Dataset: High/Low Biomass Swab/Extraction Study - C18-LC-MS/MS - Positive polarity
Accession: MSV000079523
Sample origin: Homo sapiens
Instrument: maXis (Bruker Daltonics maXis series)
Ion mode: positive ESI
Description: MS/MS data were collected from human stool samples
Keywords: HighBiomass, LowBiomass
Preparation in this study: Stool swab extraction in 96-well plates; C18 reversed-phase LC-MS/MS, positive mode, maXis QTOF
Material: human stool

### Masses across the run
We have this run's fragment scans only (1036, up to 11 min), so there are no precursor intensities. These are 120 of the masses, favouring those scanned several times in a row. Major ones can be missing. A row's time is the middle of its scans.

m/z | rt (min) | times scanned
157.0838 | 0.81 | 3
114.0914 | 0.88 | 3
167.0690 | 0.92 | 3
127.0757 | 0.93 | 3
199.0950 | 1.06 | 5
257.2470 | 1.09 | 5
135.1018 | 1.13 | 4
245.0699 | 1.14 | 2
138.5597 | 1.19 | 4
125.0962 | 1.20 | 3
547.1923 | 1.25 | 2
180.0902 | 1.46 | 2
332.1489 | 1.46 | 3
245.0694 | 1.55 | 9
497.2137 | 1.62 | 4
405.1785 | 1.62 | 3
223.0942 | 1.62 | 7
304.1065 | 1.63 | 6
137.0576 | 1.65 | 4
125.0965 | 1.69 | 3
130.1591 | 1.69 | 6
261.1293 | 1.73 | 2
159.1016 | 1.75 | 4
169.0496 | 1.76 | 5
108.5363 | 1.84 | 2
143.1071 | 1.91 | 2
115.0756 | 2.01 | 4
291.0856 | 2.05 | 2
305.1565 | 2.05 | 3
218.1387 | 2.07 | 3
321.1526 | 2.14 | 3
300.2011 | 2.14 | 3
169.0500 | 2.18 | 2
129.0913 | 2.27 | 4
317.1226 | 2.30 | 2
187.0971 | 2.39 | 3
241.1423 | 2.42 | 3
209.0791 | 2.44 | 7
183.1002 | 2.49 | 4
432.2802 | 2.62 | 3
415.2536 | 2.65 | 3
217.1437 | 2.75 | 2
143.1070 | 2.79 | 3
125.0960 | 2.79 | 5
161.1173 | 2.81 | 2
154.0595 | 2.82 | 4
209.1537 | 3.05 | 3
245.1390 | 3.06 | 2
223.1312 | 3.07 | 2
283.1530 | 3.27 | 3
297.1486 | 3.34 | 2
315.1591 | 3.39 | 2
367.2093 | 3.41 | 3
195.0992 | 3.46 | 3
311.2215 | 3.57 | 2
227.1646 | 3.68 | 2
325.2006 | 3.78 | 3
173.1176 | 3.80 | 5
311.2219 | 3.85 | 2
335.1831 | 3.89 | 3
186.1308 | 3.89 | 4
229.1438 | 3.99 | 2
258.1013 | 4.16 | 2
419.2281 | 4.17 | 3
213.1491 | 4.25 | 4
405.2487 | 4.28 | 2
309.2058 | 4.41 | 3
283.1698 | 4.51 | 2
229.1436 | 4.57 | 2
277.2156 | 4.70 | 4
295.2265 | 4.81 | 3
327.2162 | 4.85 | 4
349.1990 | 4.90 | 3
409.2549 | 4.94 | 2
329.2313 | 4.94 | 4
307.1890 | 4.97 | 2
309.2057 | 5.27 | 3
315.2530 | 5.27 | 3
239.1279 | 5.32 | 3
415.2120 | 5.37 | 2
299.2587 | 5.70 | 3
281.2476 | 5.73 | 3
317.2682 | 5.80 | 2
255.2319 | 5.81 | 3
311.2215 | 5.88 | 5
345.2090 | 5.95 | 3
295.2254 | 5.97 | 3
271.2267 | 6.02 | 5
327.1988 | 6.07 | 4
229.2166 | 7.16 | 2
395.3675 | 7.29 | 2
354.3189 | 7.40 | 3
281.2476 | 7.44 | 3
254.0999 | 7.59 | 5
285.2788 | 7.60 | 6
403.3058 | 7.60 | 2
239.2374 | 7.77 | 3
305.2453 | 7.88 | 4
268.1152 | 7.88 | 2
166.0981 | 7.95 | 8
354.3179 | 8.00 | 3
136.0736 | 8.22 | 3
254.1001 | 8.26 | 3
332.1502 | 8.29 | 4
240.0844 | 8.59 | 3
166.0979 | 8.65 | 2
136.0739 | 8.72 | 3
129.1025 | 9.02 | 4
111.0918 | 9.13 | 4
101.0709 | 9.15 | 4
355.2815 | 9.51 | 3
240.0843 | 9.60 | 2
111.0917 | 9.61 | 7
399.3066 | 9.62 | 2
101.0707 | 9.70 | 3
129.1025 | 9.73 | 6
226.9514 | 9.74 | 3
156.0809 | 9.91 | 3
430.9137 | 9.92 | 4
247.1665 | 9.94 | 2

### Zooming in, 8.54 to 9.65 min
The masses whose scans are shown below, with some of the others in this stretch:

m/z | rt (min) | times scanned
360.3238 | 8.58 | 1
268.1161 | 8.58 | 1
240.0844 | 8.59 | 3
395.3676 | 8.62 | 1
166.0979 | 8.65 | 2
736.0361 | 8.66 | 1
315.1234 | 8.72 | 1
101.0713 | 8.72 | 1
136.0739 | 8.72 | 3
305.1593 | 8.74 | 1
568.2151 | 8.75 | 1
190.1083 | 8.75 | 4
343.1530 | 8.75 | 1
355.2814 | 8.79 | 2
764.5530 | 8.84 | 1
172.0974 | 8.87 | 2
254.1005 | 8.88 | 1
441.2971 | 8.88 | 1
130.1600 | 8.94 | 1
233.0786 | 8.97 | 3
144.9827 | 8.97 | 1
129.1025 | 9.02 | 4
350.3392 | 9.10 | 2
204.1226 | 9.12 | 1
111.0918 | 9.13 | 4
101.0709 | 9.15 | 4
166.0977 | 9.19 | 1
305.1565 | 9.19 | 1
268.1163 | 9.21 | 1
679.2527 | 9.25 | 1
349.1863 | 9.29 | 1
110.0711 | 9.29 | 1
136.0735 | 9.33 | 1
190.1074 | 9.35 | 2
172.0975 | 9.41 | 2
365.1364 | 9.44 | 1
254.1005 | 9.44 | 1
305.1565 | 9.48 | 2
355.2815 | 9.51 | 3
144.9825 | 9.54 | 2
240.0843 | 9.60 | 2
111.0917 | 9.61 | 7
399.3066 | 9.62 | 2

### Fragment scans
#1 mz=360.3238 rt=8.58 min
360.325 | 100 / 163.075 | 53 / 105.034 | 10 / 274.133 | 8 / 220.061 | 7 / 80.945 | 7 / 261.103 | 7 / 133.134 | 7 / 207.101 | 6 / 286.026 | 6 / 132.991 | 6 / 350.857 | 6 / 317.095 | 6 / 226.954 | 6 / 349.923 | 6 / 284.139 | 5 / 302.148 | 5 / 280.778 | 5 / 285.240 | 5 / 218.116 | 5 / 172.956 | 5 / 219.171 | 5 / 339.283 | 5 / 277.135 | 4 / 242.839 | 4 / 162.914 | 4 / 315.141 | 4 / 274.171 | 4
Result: Best ion formula, uncertain: C22H43NNaO+. This ion alone may not settle the call.

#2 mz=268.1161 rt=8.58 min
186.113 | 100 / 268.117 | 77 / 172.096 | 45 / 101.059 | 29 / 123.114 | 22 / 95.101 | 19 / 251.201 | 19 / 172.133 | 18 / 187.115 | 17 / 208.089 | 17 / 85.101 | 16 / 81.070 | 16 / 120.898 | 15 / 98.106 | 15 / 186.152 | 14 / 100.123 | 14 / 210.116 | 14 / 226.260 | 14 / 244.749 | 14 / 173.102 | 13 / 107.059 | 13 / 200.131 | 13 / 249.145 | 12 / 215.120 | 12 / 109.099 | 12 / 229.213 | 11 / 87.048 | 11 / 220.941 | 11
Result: Tentative formulas, best first: C13H18NO5+, score 0.09. By mass alone: 85.101 C6H13+, 81.070 C6H9+.

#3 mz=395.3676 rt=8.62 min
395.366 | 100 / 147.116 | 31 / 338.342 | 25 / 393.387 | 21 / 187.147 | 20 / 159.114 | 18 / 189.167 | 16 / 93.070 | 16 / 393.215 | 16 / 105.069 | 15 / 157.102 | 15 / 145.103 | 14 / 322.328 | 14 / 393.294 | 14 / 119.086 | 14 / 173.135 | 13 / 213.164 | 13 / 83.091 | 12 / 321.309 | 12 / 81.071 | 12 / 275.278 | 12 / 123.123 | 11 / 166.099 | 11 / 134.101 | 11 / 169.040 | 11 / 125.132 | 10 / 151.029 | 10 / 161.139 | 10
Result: Peaks explained: 187.147 C14H19+, 157.102 C12H13+, 147.116 C11H15+, 145.103 C11H13+, 105.069 C8H9+, 93.070 C7H9+. Best ion formula, uncertain: C29H47+.

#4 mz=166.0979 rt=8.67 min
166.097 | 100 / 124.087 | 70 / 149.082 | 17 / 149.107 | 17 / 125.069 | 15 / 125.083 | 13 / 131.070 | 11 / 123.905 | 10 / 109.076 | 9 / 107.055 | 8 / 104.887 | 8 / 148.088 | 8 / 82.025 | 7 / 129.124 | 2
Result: Likely formula C8H11N3O ([M+H]+, ion C8H12N3O+). This scan alone may not settle the call.
Structure candidates for C8H11N3O [M+H]+, most likely first: N-(2,5-dimethylpyrimidin-4-yl)acetamide, CC(=O)Nc1nc(C)ncc1C (in silico) 0.07; CC(=O)Nc1cnc(C)nc1C (in silico) 0.03; CC(=O)Nc1nc(C)cnc1C (in silico) 0.03; something else 0.87

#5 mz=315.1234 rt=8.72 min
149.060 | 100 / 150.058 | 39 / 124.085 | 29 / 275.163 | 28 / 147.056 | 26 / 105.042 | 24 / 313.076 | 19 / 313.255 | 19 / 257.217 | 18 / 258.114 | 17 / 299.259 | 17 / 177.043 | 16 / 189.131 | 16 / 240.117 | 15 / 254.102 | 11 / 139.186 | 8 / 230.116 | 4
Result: Best ion formula, uncertain: C18H19O5+. This scan alone may not settle the call. Some main peaks are unassigned, so the spectrum may be mixed.

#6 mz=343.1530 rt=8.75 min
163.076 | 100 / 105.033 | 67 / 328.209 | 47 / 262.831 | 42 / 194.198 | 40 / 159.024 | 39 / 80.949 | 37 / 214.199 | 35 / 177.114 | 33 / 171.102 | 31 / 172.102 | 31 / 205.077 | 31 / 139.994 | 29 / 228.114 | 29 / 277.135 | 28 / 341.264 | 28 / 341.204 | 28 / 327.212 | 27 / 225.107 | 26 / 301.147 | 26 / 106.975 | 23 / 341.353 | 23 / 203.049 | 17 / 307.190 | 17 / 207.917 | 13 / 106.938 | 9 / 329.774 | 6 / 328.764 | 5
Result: Composition C20H23O5+; not identified further. This scan alone may not settle the call. Some main peaks are unassigned, so the spectrum may be mixed.

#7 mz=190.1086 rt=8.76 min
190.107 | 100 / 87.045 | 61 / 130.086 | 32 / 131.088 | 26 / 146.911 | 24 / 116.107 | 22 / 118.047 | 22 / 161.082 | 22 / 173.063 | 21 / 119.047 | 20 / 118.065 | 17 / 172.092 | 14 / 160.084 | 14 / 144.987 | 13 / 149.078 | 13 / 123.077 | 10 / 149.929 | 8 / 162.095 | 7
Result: Composition C8H16NO4+; not identified further. This scan alone may not settle the call.

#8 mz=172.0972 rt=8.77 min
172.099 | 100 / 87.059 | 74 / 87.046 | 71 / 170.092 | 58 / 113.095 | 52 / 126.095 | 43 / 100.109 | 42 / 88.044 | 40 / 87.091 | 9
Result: Best ion formula, uncertain: C8H14NO3+.

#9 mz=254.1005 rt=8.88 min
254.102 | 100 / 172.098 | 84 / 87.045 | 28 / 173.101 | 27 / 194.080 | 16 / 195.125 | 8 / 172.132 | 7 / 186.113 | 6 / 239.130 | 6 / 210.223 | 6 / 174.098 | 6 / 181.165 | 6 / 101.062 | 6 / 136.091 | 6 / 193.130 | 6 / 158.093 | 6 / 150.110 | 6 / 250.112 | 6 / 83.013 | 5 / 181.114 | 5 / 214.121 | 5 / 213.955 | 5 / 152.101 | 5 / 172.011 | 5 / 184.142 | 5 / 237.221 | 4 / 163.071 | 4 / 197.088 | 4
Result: Assigned product ions: 186.113 C9H16NO3+, 172.098 C8H14NO3+, 158.093 C9H13NNa+, 87.045 C4H7O2+. Best ion formula, uncertain: C10H17NNaO5+.
Structure candidates for C10H17NO5 [M+Na]+, most likely first: 2-[acetyl(2-acetyloxyethyl)amino]ethyl acetate, CC(=O)OCCN(CCOC(C)=O)C(C)=O 0.45; something else 0.55

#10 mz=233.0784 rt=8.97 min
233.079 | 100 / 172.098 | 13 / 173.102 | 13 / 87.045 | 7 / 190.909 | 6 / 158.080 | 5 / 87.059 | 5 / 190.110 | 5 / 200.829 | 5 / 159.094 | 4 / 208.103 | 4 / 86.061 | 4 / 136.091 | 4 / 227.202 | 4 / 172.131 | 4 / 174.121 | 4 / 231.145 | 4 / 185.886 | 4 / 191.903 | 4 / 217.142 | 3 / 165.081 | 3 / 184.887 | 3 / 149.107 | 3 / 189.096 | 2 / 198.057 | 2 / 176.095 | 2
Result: By mass alone: 87.045 C4H7O2+, 86.061 C4H8NO+.

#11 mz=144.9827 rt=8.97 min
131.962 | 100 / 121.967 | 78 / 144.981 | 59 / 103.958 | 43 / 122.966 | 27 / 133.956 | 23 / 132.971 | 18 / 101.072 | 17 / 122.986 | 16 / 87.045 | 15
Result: Likely inorganic or metal-containing ion.

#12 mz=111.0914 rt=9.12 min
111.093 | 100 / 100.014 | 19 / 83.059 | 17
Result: Composition C6H11N2+; not identified further. This scan alone may not settle the call.

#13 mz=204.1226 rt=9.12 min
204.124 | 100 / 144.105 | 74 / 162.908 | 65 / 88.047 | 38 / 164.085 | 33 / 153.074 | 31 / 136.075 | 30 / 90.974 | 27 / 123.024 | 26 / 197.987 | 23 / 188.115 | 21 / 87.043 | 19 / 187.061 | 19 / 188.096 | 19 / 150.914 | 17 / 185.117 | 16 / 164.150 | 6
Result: Best ion formula, uncertain: C9H18NO4+. This scan alone may not settle the call. Some main peaks are unassigned, so the spectrum may be mixed.

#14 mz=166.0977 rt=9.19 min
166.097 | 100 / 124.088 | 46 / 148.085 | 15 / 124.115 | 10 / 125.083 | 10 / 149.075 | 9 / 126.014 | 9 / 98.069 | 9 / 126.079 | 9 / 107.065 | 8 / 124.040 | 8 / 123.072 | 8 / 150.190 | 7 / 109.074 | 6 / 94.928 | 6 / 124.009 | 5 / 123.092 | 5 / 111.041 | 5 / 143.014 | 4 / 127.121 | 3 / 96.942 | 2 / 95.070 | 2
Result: Best ion formula, uncertain: C8H12N3O+. This scan alone may not settle the call.

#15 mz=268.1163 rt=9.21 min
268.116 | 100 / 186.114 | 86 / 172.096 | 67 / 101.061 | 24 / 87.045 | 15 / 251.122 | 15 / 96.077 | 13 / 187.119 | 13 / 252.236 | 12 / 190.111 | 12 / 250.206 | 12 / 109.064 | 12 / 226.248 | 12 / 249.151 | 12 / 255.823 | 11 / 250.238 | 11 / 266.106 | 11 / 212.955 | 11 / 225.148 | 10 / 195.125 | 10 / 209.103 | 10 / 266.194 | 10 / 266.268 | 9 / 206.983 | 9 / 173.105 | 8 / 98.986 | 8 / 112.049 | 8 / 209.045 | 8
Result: Likely formula C11H19NO5 ([M+Na]+, ion C11H19NNaO5+). This scan alone may not settle the call.
Structure candidates for C11H19NO5 [M+Na]+, most likely first: CCC(=O)OCCN(CCOC(C)=O)C(C)=O (in silico) 0.09; 2-[formyl(2-propanoyloxyethyl)amino]ethyl propanoate, CCC(=O)OCCN(C=O)CCOC(=O)CC 0.08; something else 0.83

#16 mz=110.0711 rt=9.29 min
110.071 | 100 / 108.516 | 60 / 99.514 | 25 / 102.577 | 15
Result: Best ion formula, uncertain: C5H8N3+. This scan alone may not settle the call.

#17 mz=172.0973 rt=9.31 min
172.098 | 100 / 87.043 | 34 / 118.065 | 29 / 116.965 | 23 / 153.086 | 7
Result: Fragment formulas: 118.065 C8H8N+, 87.043 C4H7O2+. Likely formula C8H13NO3 ([M+H]+, ion C8H14NO3+).

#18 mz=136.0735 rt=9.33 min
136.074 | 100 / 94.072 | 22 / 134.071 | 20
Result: Best ion formula, uncertain: C6H11NNaO+. This ion alone may not settle the call.

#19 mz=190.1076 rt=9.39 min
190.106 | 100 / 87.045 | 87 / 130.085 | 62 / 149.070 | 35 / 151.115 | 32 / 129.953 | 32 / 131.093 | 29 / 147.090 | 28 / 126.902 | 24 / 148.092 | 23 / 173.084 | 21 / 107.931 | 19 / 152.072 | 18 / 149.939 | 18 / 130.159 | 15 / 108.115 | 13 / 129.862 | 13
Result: Best ion formula, uncertain: C8H16NO4+.

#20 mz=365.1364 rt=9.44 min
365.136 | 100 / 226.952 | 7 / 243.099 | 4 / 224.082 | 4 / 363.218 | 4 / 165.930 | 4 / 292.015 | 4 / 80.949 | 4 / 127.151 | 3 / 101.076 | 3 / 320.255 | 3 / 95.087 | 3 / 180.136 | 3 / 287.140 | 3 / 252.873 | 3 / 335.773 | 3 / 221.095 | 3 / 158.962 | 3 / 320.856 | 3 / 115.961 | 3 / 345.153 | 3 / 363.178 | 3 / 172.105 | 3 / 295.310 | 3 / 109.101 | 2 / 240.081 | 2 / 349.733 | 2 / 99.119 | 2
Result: Best ion formula, uncertain: C20H22NaO5+. This ion alone may not settle the call.

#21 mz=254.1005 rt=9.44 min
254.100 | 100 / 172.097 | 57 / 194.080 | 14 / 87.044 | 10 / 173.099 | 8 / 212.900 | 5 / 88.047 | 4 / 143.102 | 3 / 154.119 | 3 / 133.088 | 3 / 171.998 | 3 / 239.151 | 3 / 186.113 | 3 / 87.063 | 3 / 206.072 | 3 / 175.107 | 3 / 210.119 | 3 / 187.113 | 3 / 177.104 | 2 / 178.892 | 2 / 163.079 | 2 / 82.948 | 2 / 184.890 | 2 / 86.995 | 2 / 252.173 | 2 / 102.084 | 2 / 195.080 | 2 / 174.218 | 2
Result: Best ion formula, uncertain: C10H17NNaO5+.
Structure candidates for C10H17NO5 [M+Na]+, most likely first: 2-[acetyl(2-acetyloxyethyl)amino]ethyl acetate, CC(=O)OCCN(CCOC(C)=O)C(C)=O 0.45; something else 0.55

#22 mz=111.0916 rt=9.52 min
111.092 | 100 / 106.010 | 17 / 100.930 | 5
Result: Best ion formula, uncertain: C6H11N2+. This scan alone may not settle the call.

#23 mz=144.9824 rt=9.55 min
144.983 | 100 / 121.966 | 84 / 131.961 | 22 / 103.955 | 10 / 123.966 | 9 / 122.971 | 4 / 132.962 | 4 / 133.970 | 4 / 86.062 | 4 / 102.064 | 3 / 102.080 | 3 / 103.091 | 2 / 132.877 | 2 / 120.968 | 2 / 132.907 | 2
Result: Likely iron adduct ion: FeC3H7NO2+. This scan alone may not settle the call.

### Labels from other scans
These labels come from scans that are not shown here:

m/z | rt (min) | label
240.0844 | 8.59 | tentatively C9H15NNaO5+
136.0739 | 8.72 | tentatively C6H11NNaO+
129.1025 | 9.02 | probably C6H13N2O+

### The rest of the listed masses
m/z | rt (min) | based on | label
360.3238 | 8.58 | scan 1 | tentatively C22H43NNaO+
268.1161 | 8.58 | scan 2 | unlabelled
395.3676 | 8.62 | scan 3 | tentatively C29H47+
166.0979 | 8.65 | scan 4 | probably C8H11N3O [M+H]+
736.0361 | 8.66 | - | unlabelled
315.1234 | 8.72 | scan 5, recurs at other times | tentatively C18H19O5+ (the spectrum may be mixed) (perhaps background, or a peak's tail)
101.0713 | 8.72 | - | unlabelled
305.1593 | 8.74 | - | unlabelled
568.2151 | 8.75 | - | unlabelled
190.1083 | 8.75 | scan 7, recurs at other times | probably C8H16NO4+ (perhaps background, or a peak's tail)
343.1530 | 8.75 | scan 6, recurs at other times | probably C20H23O5+ (the spectrum may be mixed) (perhaps background, or a peak's tail)
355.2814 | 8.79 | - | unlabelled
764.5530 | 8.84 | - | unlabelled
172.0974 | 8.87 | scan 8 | tentatively C8H14NO3+
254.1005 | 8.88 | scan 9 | tentatively C10H17NNaO5+
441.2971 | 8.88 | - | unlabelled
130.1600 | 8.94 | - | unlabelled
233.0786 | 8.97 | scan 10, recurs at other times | unlabelled (perhaps background, or a peak's tail)
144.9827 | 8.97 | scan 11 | probably an inorganic or metal-containing ion
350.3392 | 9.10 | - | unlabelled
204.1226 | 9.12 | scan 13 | tentatively C9H18NO4+ (the spectrum may be mixed)
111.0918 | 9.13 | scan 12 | probably C6H11N2+
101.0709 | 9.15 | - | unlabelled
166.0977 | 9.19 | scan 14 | tentatively C8H12N3O+
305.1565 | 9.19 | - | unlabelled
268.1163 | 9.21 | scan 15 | probably C11H19NO5 [M+Na]+
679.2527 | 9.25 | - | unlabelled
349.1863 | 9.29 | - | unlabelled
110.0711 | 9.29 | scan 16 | tentatively C5H8N3+
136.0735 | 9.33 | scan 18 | tentatively C6H11NNaO+
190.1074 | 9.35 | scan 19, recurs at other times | tentatively C8H16NO4+ (perhaps background, or a peak's tail)
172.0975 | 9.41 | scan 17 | probably C8H13NO3 [M+H]+
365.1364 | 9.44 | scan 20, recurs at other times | tentatively C20H22NaO5+ (perhaps background, or a peak's tail)
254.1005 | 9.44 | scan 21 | tentatively C10H17NNaO5+
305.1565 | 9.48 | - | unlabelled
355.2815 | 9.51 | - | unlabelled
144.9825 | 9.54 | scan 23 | probably an iron adduct ion
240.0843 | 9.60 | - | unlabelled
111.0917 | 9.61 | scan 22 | tentatively C6H11N2+
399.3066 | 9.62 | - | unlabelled